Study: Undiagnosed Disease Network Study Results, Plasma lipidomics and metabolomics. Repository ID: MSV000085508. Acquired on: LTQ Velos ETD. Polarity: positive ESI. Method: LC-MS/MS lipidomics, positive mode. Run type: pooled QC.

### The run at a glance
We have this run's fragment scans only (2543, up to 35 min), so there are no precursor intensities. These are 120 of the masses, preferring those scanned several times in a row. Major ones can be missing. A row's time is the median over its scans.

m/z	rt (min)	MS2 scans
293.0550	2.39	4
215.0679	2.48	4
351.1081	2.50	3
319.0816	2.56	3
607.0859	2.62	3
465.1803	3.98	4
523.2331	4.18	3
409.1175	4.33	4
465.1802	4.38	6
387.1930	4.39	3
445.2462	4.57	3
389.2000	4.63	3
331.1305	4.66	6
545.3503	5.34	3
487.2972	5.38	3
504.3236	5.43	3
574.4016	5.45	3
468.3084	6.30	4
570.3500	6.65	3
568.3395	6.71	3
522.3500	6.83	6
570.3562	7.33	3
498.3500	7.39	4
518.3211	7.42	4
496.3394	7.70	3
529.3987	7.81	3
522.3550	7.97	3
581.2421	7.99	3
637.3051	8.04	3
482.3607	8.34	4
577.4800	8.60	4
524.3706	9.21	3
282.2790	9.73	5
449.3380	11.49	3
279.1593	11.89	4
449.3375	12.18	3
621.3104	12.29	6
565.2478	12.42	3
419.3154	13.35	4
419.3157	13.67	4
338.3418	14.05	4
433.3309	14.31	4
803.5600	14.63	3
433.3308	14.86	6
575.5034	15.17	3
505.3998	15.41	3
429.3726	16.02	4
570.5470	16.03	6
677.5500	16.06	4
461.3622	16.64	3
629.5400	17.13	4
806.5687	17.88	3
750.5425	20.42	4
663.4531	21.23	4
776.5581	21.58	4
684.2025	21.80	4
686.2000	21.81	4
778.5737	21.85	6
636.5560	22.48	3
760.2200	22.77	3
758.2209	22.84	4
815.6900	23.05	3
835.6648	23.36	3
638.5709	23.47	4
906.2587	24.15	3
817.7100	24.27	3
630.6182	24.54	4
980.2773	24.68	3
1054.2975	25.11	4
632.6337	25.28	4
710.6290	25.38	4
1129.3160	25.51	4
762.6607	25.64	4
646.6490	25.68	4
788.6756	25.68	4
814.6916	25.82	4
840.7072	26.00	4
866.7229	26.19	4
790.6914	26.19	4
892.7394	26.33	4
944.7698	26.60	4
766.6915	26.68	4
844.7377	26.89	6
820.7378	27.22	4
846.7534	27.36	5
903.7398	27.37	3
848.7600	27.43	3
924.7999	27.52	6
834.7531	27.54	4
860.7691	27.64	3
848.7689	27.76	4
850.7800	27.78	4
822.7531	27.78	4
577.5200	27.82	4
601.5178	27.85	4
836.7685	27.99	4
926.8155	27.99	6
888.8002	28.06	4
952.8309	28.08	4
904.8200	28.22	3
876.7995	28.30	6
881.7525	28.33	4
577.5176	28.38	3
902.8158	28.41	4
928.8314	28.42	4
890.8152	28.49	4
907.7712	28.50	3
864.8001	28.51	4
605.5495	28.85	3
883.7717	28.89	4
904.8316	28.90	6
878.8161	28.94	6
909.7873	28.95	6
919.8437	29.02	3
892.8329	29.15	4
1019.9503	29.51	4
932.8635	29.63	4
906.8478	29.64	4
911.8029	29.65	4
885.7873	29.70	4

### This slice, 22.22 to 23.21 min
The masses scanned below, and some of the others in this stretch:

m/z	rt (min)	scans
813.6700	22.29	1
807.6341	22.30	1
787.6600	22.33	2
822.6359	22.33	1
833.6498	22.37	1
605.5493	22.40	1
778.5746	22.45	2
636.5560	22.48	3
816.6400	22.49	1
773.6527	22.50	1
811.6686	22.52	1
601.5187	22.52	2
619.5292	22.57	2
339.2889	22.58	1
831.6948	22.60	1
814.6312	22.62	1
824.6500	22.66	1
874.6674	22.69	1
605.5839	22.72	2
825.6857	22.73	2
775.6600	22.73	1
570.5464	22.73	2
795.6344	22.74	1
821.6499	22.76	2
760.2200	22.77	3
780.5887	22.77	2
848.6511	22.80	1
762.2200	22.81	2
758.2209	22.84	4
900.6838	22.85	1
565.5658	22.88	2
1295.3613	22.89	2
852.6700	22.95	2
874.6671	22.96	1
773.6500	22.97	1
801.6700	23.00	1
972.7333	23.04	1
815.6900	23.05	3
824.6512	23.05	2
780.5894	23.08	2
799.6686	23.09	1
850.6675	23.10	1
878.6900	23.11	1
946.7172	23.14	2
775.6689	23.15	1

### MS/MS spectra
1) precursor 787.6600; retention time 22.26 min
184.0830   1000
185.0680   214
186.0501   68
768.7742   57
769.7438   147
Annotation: Best ion formula, uncertain: C45H90N2O6P+. The selected precursor is its M+2 isotope peak.

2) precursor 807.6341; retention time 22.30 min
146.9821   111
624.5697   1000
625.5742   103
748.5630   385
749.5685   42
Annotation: A weak lead: SM 40:2;O2, C45H89N2O6P, [M+Na]+.
Peaks:
- 146.9821 C2H5NaO4P+
- 748.5630 C42H80NNaO6P+ (loss of C3H9N)

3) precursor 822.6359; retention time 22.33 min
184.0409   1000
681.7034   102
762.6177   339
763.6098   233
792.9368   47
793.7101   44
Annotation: Best ion formula, uncertain: C48H89NO7P+. A better scan would help confirm this.

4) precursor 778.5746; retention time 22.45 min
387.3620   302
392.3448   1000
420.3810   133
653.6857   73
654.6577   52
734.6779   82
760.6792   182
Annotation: Composition C45H81NO7P+; not identified further. Class: Glycerophospholipids. A better scan would help confirm this.
Peaks:
- 387.3620 C27H47O+

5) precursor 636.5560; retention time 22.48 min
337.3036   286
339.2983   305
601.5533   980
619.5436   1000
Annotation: Best ion formula, uncertain: C39H74NO5+. A better scan would help confirm this. Some main peaks are unassigned, so the spectrum may be mixed.

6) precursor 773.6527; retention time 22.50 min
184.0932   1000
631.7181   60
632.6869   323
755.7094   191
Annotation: Best ion formula, uncertain: C44H90N2O6P+. A better scan would help confirm this.

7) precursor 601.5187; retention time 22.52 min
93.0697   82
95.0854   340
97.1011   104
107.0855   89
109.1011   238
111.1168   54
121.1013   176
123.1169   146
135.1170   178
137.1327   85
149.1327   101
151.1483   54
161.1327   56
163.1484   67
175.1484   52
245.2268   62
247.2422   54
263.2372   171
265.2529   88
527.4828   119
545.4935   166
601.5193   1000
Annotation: Best ion formula, uncertain: C39H69O4+.
Peaks:
- 93.0697 C7H9+
- 95.0854 C7H11+
- 97.1011 C7H13+
- 107.0855 C8H11+
- 109.1011 C8H13+
- 111.1168 C8H15+
- 121.1013 C9H13+
- 123.1169 C9H15+
- 135.1170 C10H15+
- 137.1327 C10H17+
- 149.1327 C11H17+
- 151.1483 C11H19+
- 161.1327 C12H17+
- 163.1484 C12H19+
- 175.1484 C13H19+
- 245.2268 C18H29+
- 247.2422 C18H31+
- 263.2372 C18H31O+
- 265.2529 C18H33O+
- 527.4828 C36H63O2+ (loss of C3H6O2)
- 545.4935 C36H65O3+ (loss of C3H4O)
- 601.5193 C39H69O4+ (precursor)

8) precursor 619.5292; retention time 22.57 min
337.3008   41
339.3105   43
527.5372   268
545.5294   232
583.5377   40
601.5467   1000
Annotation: Likely inorganic or metal-containing ion.

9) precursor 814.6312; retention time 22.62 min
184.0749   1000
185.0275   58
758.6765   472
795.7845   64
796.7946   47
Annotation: Likely formula C46H88NO8P ([M+H]+, ion C46H89NO8P+).
Peaks:
- 184.0749 C12H10NO+

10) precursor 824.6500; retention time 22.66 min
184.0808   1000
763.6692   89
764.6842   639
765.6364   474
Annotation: Best ion formula, uncertain: C48H91NO7P+. A better scan would help confirm this.

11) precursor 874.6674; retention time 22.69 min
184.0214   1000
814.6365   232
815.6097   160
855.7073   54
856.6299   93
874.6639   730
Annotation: Composition C52H93NO7P+; not identified further. A better scan would help confirm this. Some main peaks are unassigned, so the spectrum may be mixed.

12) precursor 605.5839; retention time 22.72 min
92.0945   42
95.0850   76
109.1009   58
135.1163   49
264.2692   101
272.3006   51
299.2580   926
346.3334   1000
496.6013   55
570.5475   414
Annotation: Likely inorganic or metal-containing ion. A better scan would help confirm this.

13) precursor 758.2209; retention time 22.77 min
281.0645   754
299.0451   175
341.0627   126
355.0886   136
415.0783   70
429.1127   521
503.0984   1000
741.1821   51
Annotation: Likely siloxane background ion. A better scan would help confirm this.

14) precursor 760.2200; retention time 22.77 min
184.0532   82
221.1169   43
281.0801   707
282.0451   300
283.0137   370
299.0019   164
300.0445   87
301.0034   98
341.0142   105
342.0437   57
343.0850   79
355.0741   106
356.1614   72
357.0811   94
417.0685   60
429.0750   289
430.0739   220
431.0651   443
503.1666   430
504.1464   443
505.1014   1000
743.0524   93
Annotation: Likely siloxane background ion. A better scan would help confirm this.

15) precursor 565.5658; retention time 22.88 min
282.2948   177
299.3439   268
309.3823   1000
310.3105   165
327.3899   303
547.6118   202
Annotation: Composition C36H73N2O2+; not identified further. A better scan would help confirm this. Some main peaks are unassigned, so the spectrum may be mixed.

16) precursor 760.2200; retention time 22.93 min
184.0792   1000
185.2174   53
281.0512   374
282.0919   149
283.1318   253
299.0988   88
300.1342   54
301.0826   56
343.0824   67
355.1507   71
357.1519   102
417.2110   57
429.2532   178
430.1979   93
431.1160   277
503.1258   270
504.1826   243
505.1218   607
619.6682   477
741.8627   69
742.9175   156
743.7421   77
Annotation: Likely siloxane background ion. A better scan would help confirm this.

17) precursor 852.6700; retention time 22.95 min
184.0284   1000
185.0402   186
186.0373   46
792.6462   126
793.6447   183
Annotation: Best ion formula, uncertain: C50H93NO7P+. The selected precursor is its M+2 isotope peak.

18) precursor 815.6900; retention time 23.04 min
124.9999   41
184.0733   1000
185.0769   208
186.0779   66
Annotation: A weak lead: SM 42:2;O2, C47H93N2O6P, [M+H]+. The selected precursor is its M+2 isotope peak.

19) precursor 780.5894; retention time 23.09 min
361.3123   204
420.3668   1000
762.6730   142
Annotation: Best ion formula, uncertain: C45H83NO7P+.

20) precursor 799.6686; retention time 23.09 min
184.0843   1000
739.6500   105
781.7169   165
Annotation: Likely formula C46H91N2O6P ([M+H]+, ion C46H92N2O6P+). A better scan would help confirm this.
Peaks:
- 184.0843 C8H12N2O3+•
- 739.6500 C44H88N2O4P+ (loss of C2H4O2)

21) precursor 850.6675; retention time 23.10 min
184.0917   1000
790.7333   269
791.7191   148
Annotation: Composition C50H93NO7P+; not identified further. A better scan would help confirm this. Some main peaks are unassigned, so the spectrum may be mixed.

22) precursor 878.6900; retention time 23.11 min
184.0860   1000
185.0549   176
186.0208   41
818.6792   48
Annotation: Best ion formula, uncertain: C52H95NO7P+. The selected precursor is its M+2 isotope peak.

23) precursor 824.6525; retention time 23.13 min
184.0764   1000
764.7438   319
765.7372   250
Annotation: Likely the lipid PC O-40:4 (C48H90NO7P, [M+H]+).
Peaks:
- 184.0764 C12H10NO+

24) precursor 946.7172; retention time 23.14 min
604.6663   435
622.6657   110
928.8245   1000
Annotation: Composition C52H100NO13+; not identified further. A better scan would help confirm this. Some main peaks are unassigned, so the spectrum may be mixed.

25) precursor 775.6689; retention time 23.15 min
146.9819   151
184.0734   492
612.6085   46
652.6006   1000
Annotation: Best ion formula, uncertain: C44H92N2O6P+.

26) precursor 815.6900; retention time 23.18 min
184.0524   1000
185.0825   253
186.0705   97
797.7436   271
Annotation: Likely the lipid SM 42:2;O2 (C47H93N2O6P, [M+H]+). The selected precursor is its M+2 isotope peak.

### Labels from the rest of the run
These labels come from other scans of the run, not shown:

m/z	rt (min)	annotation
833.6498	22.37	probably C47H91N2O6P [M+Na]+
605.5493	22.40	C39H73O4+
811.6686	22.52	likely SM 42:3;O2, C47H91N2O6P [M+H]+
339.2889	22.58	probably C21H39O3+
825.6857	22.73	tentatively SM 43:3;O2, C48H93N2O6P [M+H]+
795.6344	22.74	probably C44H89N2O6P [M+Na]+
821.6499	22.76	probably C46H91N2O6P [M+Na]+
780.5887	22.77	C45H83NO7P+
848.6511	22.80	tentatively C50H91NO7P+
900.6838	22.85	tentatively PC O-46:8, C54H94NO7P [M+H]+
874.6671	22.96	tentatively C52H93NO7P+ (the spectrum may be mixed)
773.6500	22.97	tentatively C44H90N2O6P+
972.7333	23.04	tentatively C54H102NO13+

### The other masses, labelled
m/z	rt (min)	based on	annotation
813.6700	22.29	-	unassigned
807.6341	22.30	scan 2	tentatively SM 40:2;O2, C45H89N2O6P [M+Na]+
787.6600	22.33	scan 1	perhaps an isotope peak of C45H90N2O6P+
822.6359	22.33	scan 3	tentatively C48H89NO7P+
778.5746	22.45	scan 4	probably C45H81NO7P+
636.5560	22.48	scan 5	tentatively C39H74NO5+ (the spectrum may be mixed)
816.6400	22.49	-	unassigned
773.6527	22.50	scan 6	tentatively C44H90N2O6P+
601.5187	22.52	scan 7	tentatively C39H69O4+
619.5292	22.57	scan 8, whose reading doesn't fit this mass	unassigned
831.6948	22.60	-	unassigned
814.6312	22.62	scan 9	probably C46H88NO8P [M+H]+
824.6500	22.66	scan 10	tentatively C48H91NO7P+
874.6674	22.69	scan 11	probably C52H93NO7P+ (the spectrum may be mixed)
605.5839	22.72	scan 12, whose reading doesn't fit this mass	unassigned
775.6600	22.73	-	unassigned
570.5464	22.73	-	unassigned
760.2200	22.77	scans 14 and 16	probably a siloxane background ion
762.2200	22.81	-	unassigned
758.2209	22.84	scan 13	probably a siloxane background ion
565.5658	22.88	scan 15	probably C36H73N2O2+ (the spectrum may be mixed)
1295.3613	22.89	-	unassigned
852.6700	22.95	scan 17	perhaps an isotope peak of C50H93NO7P+
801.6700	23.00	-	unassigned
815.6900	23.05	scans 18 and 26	perhaps an isotope peak of C47H94N2O6P+
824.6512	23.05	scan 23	likely PC O-40:4, C48H90NO7P [M+H]+
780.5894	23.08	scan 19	tentatively C45H83NO7P+
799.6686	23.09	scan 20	probably C46H91N2O6P [M+H]+
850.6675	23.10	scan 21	probably C50H93NO7P+ (the spectrum may be mixed)
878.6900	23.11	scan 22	perhaps an isotope peak of C52H95NO7P+
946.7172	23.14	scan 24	probably C52H100NO13+ (the spectrum may be mixed)
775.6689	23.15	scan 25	tentatively C44H92N2O6P+